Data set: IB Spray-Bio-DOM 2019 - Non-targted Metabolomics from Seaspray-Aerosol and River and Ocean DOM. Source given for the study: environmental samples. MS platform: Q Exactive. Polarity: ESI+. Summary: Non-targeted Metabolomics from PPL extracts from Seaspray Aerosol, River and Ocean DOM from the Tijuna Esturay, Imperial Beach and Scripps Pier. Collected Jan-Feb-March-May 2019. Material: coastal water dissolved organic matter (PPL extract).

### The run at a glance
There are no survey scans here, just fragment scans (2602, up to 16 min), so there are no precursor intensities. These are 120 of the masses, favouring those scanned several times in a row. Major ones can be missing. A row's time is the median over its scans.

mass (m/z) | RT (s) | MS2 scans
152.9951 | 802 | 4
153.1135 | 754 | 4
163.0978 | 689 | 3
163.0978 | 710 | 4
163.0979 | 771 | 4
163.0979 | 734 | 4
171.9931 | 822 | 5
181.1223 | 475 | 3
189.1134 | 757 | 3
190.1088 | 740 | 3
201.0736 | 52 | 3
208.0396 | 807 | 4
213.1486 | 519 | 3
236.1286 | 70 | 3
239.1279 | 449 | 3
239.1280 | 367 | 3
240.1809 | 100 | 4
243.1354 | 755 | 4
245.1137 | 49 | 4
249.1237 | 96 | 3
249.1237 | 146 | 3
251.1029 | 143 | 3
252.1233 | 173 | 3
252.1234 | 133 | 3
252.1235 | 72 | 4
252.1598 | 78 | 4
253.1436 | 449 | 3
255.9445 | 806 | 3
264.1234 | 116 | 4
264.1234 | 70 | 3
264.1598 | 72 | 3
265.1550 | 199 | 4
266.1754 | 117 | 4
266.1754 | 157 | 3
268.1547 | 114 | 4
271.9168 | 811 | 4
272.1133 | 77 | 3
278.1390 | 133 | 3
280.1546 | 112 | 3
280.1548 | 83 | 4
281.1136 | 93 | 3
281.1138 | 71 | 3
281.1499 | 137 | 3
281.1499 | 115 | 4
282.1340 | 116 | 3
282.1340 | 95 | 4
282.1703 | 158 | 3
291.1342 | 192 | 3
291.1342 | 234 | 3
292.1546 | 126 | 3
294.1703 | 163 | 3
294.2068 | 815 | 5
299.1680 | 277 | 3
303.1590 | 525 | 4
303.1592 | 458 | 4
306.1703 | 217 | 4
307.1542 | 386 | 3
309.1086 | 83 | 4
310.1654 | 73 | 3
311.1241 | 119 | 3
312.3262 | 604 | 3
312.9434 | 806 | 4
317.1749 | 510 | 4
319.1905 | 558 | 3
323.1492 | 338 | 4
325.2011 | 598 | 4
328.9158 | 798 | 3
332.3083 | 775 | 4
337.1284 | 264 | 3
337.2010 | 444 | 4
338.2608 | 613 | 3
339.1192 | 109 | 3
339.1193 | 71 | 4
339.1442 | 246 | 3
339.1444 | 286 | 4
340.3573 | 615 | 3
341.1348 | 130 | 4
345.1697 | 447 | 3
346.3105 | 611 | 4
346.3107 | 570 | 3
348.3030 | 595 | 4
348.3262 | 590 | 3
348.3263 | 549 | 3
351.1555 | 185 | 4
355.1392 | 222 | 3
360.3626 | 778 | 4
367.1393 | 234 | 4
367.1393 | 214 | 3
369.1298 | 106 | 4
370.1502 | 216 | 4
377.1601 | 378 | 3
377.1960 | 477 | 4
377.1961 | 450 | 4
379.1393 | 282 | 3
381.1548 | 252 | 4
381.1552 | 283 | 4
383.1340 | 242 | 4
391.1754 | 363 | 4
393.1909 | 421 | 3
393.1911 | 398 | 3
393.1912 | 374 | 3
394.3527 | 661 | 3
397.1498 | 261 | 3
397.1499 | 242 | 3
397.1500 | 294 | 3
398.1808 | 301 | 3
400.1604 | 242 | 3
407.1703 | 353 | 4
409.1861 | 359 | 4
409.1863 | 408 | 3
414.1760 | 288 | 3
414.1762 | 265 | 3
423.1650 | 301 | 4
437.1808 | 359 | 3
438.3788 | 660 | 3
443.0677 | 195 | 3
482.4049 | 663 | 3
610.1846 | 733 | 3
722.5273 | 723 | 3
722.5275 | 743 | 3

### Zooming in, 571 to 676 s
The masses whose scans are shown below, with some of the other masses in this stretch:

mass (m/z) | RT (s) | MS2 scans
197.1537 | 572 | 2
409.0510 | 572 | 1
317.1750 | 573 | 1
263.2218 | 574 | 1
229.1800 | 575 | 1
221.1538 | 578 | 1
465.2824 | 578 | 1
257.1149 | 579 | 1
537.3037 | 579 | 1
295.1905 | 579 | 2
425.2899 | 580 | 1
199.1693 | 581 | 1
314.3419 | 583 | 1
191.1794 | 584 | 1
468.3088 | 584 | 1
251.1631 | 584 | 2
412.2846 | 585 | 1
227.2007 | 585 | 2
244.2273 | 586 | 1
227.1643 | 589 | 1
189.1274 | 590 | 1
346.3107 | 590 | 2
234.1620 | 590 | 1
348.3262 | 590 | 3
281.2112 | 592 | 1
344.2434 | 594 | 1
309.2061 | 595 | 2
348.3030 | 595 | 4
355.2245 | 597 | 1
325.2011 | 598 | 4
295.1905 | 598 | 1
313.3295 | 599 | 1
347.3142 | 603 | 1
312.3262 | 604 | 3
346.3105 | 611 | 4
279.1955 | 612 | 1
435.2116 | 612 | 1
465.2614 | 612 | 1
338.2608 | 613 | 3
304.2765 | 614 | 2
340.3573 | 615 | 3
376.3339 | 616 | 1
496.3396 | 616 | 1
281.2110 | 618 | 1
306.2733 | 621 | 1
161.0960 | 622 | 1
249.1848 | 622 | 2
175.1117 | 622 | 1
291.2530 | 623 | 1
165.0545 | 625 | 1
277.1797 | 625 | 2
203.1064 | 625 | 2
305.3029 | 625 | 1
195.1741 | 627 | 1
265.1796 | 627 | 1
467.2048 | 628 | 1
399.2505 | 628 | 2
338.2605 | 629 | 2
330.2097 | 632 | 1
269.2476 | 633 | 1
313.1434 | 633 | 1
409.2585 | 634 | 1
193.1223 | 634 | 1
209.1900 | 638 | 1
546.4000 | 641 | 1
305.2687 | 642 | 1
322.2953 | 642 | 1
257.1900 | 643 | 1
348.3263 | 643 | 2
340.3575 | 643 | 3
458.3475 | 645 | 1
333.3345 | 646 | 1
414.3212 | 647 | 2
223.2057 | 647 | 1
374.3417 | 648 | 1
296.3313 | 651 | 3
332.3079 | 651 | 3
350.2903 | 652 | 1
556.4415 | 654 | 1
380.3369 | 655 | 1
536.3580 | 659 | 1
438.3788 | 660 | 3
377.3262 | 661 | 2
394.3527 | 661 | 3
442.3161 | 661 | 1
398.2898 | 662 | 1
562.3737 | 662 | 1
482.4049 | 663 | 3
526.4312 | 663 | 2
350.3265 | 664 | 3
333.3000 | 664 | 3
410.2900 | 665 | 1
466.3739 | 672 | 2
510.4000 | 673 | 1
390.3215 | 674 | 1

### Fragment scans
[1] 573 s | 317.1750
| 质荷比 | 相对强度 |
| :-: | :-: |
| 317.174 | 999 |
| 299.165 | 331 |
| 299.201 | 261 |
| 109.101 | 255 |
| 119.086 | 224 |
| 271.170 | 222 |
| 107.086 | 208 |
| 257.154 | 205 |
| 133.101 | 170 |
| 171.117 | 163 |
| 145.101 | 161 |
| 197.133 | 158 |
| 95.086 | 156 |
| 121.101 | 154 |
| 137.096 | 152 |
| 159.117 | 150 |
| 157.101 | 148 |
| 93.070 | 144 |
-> The ion is C19H25O4+.

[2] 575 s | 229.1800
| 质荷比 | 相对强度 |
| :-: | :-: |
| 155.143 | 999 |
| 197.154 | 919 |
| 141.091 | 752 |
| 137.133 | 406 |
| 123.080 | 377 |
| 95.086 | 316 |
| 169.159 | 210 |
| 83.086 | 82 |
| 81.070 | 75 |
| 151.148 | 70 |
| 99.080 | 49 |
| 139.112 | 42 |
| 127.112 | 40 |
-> Ion C13H25O3+, likely [M+H]+ of C13H24O3; structure open.

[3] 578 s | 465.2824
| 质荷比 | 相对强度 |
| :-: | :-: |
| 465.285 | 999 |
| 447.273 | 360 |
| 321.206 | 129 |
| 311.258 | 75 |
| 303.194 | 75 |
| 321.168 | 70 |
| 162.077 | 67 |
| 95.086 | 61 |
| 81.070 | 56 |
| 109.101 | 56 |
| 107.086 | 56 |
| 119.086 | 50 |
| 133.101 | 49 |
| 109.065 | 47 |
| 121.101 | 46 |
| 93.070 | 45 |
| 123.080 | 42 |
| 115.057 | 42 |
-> Ion C24H42NaO7+, likely [M+Na]+ of C24H42O7; structure open.

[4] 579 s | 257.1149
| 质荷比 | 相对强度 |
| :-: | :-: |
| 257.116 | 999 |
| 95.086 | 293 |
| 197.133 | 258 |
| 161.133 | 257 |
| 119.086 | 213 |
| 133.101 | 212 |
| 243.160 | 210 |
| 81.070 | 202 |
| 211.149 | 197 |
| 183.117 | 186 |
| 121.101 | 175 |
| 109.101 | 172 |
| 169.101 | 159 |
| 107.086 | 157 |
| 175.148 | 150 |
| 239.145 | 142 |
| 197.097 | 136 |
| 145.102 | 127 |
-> The ion is C14H18NaO3+. This ion alone may not settle the call.

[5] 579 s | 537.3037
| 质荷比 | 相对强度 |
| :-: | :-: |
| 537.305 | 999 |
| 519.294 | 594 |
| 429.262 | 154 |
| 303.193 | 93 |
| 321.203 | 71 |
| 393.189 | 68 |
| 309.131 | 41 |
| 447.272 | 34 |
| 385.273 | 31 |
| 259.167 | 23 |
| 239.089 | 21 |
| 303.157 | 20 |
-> Ion C27H46NaO9+, likely [M+Na]+ of C27H46O9; structure open.

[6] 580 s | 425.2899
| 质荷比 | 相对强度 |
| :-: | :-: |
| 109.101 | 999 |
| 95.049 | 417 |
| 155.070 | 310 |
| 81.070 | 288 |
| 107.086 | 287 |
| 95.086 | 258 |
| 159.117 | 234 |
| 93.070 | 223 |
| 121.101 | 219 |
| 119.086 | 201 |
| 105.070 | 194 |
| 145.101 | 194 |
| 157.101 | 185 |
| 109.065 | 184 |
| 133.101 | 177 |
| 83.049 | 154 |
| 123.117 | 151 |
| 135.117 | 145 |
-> Appears at about the same time as scan 3, and the two masses fit one molecule, C24H42O7, as [M+Na]+ there and [M+H-H2O]+ here. The ion is then C24H41O6+.

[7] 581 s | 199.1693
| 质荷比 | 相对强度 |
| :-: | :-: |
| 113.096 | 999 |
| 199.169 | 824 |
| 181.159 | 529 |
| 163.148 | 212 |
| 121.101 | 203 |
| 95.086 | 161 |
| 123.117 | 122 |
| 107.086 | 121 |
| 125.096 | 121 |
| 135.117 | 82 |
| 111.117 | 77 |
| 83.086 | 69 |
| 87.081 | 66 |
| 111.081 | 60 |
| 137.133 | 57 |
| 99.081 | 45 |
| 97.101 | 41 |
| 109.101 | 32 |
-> Fragments: 181.159 C12H21O+, 163.148 C12H19+, 121.101 C9H13+, 113.096 C7H13O+. The ion is C12H23O2+.

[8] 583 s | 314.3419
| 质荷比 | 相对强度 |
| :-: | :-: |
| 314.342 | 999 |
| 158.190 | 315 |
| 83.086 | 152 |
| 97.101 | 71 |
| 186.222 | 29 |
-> The ion is C20H44NO+.

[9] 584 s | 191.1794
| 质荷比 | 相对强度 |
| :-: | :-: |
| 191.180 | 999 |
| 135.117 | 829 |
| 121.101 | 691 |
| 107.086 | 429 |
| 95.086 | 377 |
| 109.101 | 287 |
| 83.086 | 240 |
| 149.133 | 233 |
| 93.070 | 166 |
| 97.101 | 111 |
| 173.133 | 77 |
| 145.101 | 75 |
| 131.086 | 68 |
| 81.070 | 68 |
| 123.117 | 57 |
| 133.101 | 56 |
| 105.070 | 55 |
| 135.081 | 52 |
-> The ion is C14H23+.

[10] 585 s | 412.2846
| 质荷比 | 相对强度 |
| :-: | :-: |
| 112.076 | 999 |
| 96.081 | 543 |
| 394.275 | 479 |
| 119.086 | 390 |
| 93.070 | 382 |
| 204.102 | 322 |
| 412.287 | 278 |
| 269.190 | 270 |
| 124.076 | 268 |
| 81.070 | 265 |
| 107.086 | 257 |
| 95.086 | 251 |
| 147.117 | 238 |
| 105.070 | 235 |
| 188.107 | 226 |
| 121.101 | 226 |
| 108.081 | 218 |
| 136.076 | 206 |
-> Assigned product ions: 112.076 C6H10NO+, 96.081 C6H10N+. The ion is C26H38NO3+.

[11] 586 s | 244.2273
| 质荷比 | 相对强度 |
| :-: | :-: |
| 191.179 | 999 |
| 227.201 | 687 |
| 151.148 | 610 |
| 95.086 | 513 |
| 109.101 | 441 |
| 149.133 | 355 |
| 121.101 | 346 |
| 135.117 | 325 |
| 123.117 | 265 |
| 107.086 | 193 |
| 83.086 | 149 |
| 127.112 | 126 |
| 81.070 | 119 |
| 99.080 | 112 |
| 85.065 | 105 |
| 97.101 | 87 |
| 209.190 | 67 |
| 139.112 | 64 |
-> The ion is C14H30NO2+.

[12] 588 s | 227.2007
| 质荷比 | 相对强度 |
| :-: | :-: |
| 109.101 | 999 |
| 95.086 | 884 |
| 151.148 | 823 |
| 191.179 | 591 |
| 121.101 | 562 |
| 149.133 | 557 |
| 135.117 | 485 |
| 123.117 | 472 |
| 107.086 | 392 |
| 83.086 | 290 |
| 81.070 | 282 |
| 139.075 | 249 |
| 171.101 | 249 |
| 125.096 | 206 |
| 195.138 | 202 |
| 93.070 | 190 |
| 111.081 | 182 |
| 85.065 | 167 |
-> The ion is C14H27O2+.

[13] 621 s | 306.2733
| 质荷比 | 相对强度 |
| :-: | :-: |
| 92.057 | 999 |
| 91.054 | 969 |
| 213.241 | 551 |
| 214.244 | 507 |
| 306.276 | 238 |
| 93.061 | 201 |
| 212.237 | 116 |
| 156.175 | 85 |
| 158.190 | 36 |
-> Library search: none. Formula: undetermined. Low-mass fragments fit 156.175 C10H22N+, 91.054 C7H7+. Often a marker: 91.054 (benzyl or tropylium); isomers are possible.

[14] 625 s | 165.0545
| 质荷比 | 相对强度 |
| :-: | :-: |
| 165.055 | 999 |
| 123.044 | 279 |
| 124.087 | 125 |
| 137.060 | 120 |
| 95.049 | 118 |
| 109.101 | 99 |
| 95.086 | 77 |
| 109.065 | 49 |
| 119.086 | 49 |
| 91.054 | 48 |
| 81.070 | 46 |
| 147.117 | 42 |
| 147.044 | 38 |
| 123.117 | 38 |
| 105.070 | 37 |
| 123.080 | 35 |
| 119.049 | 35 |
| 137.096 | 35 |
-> The ion is C9H9O3+.

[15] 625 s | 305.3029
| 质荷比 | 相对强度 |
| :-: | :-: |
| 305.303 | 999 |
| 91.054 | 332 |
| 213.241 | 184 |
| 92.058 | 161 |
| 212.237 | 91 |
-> The ion is C21H38N+. Likely class: Benzene and substituted derivatives. What was isolated is the M+1 isotope of that ion.

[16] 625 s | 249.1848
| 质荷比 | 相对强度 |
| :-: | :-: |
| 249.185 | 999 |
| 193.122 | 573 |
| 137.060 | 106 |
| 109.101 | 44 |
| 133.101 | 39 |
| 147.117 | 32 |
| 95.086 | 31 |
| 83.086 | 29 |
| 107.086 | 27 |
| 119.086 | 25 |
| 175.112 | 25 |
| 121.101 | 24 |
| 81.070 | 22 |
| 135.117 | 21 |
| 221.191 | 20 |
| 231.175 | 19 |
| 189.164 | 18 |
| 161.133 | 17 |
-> The ion is C16H25O2+.

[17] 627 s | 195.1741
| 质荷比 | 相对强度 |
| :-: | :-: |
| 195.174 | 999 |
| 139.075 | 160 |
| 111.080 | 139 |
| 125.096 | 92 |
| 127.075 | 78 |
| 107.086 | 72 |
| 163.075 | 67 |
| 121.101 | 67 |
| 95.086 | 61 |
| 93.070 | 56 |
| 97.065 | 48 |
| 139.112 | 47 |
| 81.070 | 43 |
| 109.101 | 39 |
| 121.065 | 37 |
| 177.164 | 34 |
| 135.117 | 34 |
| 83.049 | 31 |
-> Ion C13H23O+, likely [M+H]+ of C13H22O; structure open.

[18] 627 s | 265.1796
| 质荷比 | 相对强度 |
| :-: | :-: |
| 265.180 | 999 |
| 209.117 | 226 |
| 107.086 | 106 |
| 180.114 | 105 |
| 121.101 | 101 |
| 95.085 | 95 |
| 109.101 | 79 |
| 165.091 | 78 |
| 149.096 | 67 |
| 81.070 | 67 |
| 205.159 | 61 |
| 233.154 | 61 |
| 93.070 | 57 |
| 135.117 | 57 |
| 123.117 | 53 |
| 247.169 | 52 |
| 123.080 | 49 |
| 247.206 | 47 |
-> Ion C16H25O3+, likely [M+H]+ of C16H24O3; structure open.

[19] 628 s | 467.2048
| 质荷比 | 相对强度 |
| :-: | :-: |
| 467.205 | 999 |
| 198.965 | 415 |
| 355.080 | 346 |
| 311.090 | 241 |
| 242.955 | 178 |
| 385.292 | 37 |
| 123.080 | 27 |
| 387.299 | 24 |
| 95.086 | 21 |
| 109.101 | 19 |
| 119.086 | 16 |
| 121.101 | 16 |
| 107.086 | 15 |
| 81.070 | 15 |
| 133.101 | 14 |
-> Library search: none. Formula: undetermined. Low-mass fragments fit 123.080 C8H11O+, 95.086 C7H11+.

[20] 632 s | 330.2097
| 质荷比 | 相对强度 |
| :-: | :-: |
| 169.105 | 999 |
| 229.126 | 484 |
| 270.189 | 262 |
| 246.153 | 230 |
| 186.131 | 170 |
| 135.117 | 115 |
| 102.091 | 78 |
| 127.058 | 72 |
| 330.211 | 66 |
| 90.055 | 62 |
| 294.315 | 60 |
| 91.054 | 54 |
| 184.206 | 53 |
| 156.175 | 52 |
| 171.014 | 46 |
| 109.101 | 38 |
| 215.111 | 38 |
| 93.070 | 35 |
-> Fragments: 270.189 C15H28NOS+, 246.153 C12H24NO2S+, 229.126 C12H21O2S+, 169.105 C10H17S+. Ion C17H32NO3S+, likely [M+H]+ of C17H31NO3S; structure open. Likely class: Carboxylic acids and derivatives.

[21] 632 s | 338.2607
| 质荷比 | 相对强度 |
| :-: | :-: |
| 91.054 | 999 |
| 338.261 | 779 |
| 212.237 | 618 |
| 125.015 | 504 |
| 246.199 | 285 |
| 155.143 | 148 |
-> Ion C21H37ClN+, likely [M]+ of C21H37ClN; structure open. Likely class: Benzene and substituted derivatives.

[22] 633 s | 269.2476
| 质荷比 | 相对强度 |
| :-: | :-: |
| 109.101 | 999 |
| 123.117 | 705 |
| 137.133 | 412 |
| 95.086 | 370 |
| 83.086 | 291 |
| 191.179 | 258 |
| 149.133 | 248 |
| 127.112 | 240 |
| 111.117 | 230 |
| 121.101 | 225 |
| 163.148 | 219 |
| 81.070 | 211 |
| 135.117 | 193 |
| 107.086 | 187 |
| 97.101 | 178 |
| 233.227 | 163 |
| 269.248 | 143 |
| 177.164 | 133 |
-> Peaks explained: 191.179 C14H23+, 137.133 C10H17+, 123.117 C9H15+, 109.101 C8H13+, 95.086 C7H11+, 83.086 C6H11+. Ion C17H33O2+, likely [M+H]+ of C17H32O2; structure open.

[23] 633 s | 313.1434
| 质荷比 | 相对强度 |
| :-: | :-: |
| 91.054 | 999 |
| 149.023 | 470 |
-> The ion is C19H21O4+. Likely class: Benzene and substituted derivatives.

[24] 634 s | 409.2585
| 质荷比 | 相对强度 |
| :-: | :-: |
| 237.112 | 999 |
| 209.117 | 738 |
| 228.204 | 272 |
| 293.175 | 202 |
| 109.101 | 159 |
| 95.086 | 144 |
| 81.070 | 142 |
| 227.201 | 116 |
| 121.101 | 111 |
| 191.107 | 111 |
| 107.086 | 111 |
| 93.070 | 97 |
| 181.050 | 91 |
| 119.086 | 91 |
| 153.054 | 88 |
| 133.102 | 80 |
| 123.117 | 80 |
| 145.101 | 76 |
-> Ion C23H37O6+, likely [M+H]+ of C23H36O6; structure open.

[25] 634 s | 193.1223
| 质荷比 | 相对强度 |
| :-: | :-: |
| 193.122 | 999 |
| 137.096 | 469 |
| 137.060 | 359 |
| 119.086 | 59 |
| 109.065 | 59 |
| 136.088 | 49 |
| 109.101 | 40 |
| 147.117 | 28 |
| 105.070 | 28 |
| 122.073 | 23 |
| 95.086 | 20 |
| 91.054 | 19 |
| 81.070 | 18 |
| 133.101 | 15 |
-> Assigned product ions: 147.117 C11H15+, 137.096 C9H13O+, 137.060 C8H9O2+, 119.086 C9H11+, 109.101 C8H13+, 109.065 C7H9O+. The ion is C12H17O2+.

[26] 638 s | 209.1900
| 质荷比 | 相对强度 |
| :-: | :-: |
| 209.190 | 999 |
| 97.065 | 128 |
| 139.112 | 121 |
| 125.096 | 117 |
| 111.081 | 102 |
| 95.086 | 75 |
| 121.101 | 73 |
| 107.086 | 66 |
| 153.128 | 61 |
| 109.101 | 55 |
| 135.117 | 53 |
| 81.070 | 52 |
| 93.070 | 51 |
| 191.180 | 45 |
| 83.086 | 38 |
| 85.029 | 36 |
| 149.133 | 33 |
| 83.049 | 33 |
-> Fragments: 139.112 C9H15O+, 125.096 C8H13O+, 121.101 C9H13+, 111.081 C7H11O+, 97.065 C6H9O+, 95.086 C7H11+. The ion is C14H25O+.

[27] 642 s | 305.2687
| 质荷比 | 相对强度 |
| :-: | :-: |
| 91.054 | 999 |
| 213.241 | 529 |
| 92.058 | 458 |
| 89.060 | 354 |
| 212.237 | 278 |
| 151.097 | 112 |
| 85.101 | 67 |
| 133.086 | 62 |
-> Ion C17H37O4+, likely [M+H]+ of C17H36O4; structure open. Likely class: Organooxygen compounds.
Possible structures for C17H36O4 [M+H]+ (probability):
2-[2-(2-undecoxyethoxy)ethoxy]ethanol, CCCCCCCCCCCOCCOCCOCCO 0.40
something else 0.60

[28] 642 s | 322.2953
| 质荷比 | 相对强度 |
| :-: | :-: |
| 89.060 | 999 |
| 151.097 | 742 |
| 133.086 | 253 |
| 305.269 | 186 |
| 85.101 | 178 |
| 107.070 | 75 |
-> Elutes with scan 27, and the two masses fit one molecule, C17H36O4, as [M+H]+ there and [M+NH4]+ here. Assigned product ions: 305.269 C17H37O4+, 151.097 C6H15O4+, 85.101 C6H13+. [M+NH4]+ of C17H36O4; a weak lead is 2-[2-(2-undecoxyethoxy)ethoxy]ethanol, CCCCCCCCCCCOCCOCCOCCO or something close to it. Likely class: Organooxygen compounds.

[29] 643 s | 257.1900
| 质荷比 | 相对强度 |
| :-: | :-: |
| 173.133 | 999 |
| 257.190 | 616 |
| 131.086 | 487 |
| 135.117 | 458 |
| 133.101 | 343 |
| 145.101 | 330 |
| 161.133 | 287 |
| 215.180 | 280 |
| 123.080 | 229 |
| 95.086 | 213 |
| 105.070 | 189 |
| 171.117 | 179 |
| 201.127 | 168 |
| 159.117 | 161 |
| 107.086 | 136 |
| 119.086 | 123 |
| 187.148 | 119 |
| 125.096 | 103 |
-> Fragment formulas: 173.133 C13H17+, 161.133 C12H17+, 145.101 C11H13+, 135.117 C10H15+, 133.101 C10H13+, 131.086 C10H11+. The ion is C18H25O+.

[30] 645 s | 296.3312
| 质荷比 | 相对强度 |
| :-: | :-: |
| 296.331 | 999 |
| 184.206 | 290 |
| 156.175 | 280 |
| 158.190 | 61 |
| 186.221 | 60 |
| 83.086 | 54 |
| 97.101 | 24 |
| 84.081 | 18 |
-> The ion is C20H42N+.

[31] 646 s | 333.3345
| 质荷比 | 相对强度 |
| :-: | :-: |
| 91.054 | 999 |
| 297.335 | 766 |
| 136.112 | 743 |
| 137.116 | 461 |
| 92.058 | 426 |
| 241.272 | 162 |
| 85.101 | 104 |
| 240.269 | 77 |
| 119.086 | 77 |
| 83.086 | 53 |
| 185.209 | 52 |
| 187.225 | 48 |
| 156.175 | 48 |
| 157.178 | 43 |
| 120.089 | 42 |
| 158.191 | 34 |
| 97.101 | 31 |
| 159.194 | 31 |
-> [M]+ of C23H42N; a weak lead is Benzyl-dimethyl-tetradecylammonium, CCCCCCCCCCCCCC[N+](C)(C)Cc1ccccc1 or something close to it. Likely class: Benzene and substituted derivatives. What was isolated is the M+1 isotope of that ion.

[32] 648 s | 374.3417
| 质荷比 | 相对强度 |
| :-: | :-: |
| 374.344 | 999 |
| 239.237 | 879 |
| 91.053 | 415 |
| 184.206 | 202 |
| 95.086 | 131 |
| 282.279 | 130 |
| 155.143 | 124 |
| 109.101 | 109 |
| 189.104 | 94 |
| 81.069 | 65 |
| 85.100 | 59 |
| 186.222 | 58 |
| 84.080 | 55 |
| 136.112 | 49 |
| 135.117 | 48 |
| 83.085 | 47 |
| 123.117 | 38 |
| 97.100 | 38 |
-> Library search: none. Formula: undetermined. Low-mass fragments fit 155.143 C10H19O+, 136.112 C9H14N+, 135.117 C10H15+, 109.101 C8H13+, 95.086 C7H11+.

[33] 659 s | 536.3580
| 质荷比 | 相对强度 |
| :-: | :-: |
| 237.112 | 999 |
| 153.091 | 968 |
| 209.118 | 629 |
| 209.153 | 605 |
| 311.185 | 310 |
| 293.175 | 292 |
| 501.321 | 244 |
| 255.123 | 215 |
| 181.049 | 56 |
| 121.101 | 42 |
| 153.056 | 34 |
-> Assigned product ions: 237.112 C13H17O4+, 209.118 C12H17O3+, 153.091 C9H13O2+. Ion C30H50NO7+, likely [M+NH4]+ of C30H46O7; structure open.

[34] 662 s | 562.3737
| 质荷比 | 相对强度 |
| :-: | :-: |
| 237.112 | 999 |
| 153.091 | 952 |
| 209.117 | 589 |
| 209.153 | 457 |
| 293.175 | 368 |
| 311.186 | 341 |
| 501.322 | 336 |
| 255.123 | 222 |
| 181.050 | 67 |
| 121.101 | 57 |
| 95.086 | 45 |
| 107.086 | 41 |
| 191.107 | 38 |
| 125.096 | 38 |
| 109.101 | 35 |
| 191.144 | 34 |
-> Fragment formulas: 237.112 C13H17O4+, 209.153 C13H21O2+, 209.117 C12H17O3+, 153.091 C9H13O2+. Tentative composition C32H52NO7+.

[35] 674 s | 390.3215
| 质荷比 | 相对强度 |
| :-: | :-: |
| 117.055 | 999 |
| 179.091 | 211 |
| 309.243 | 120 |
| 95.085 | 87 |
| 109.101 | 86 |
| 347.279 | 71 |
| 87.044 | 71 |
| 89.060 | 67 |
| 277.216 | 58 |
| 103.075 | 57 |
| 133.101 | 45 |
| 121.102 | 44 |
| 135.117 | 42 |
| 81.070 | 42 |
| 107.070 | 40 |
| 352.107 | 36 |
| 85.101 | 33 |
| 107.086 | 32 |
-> Fragment formulas: 309.243 C19H33O3+, 179.091 C7H15O5+, 117.055 C5H9O3+. Tentative composition C21H44NO5+.

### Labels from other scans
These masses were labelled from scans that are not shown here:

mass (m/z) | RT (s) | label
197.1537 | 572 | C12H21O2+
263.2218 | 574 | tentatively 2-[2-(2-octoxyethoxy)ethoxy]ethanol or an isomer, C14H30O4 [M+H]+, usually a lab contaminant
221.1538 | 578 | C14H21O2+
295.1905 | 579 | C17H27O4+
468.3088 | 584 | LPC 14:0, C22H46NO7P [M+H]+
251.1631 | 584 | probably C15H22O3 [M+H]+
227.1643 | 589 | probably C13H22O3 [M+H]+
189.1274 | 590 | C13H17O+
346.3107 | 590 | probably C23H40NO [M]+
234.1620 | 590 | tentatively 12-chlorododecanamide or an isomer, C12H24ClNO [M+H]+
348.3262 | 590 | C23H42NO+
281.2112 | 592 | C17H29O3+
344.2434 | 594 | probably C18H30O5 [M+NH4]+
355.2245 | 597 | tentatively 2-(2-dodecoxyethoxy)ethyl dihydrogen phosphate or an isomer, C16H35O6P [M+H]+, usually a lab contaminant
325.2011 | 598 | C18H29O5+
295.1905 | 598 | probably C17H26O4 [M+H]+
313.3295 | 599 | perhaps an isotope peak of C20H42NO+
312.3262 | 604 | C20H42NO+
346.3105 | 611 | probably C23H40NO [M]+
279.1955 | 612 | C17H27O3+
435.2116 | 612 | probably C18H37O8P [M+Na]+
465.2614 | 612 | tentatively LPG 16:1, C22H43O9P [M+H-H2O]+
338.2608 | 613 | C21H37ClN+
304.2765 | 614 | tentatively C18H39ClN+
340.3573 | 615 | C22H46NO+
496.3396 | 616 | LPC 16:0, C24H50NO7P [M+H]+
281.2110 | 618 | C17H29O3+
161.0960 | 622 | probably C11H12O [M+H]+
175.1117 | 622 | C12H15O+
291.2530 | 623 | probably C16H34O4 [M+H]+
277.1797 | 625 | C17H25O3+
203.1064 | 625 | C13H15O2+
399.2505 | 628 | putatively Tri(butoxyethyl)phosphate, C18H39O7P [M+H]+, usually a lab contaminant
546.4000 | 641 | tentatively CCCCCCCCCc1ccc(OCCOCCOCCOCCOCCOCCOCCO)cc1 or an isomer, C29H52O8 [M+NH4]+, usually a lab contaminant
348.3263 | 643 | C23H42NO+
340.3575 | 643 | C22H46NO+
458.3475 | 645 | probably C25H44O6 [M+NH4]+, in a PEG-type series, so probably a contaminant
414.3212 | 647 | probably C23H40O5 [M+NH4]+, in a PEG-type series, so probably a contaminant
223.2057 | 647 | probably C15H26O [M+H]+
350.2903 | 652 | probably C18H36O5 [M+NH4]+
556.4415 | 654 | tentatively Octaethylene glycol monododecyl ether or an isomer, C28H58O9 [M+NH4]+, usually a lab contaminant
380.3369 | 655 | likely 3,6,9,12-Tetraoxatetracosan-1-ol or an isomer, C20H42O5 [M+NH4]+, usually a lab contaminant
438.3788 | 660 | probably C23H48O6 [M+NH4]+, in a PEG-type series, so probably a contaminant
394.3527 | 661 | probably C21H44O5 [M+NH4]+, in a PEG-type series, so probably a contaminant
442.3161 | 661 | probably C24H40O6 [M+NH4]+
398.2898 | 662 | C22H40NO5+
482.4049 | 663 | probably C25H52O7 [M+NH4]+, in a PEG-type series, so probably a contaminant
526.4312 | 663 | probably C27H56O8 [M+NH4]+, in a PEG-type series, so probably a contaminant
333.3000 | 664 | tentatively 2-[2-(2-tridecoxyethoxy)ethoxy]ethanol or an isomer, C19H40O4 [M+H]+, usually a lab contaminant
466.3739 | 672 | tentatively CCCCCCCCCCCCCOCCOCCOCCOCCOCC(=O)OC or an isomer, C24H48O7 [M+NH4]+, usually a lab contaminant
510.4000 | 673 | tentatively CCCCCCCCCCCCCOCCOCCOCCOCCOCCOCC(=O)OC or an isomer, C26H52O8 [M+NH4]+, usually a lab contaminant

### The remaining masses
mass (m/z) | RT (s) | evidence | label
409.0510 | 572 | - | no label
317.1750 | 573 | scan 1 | C19H25O4+
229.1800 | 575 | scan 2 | probably C13H24O3 [M+H]+
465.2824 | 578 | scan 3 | probably C24H42O7 [M+Na]+
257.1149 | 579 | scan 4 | probably C14H18NaO3+
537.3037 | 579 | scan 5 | probably C27H46O9 [M+Na]+
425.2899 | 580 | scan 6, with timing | probably [M+H-H2O]+ of the molecule that gives 465.2824 (C24H42O7)
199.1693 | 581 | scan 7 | C12H23O2+
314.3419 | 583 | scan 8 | C20H44NO+
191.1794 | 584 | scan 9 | C14H23+
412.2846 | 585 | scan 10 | C26H38NO3+
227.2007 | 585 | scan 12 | C14H27O2+
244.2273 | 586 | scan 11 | C14H30NO2+
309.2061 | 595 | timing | probably [M+H-H2O]+ of the molecule that gives 344.2434 (C18H30O5)
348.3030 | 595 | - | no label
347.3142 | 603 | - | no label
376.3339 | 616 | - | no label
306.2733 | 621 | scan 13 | no label
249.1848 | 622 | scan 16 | C16H25O2+
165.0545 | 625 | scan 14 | C9H9O3+
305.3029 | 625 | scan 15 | perhaps an isotope peak of C21H38N+
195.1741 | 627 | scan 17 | probably C13H22O [M+H]+
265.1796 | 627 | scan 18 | probably C16H24O3 [M+H]+
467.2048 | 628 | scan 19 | no label
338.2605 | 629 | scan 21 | probably C21H37ClN [M]+
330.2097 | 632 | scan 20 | probably C17H31NO3S [M+H]+
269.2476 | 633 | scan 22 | probably C17H32O2 [M+H]+
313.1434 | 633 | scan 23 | C19H21O4+
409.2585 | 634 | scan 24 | probably C23H36O6 [M+H]+
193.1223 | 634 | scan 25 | C12H17O2+
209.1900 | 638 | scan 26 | C14H25O+
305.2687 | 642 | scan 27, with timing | probably [M+H]+ of the molecule that gives 322.2953 (tentatively 2-[2-(2-undecoxyethoxy)ethoxy]ethanol or an isomer), usually a lab contaminant
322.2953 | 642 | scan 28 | tentatively 2-[2-(2-undecoxyethoxy)ethoxy]ethanol or an isomer, C17H36O4 [M+NH4]+, usually a lab contaminant
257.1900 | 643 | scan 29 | C18H25O+
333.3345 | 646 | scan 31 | perhaps an isotope peak of C23H42N+
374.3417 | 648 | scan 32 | no label
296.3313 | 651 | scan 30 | C20H42N+
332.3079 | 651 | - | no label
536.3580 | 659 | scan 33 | probably C30H46O7 [M+NH4]+
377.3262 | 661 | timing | probably [M+H]+ of the molecule that gives 394.3527 (C21H44O5), in a PEG-type series, so probably a contaminant
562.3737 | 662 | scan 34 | tentatively C32H52NO7+
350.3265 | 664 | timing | probably [M+NH4]+ of the molecule that gives 333.3000 (tentatively 2-[2-(2-tridecoxyethoxy)ethoxy]ethanol or an isomer), usually a lab contaminant
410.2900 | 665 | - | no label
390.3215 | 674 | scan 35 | tentatively C21H44NO5+

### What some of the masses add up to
- At 578 s, 2 masses probably come from one molecule, C24H42O7: 465.2824 [M+Na]+ and 425.2899 [M+H-H2O]+.
- At 594 s, 2 masses probably come from one molecule, C18H30O5: 344.2434 [M+NH4]+ and 309.2061 [M+H-H2O]+.
- At 642 s, 2 masses probably come from one molecule, tentatively 2-[2-(2-undecoxyethoxy)ethoxy]ethanol or an isomer (C17H36O4), usually a lab contaminant: 322.2953 [M+NH4]+ and 305.2687 [M+H]+.
- At 661 s, 2 masses probably come from one molecule, C21H44O5, in a PEG-type series, so probably a contaminant: 394.3527 [M+NH4]+ and 377.3262 [M+H]+.
- At 664 s, 2 masses probably come from one molecule, tentatively 2-[2-(2-tridecoxyethoxy)ethoxy]ethanol or an isomer (C19H40O4), usually a lab contaminant: 333.3000 [M+H]+ and 350.3265 [M+NH4]+.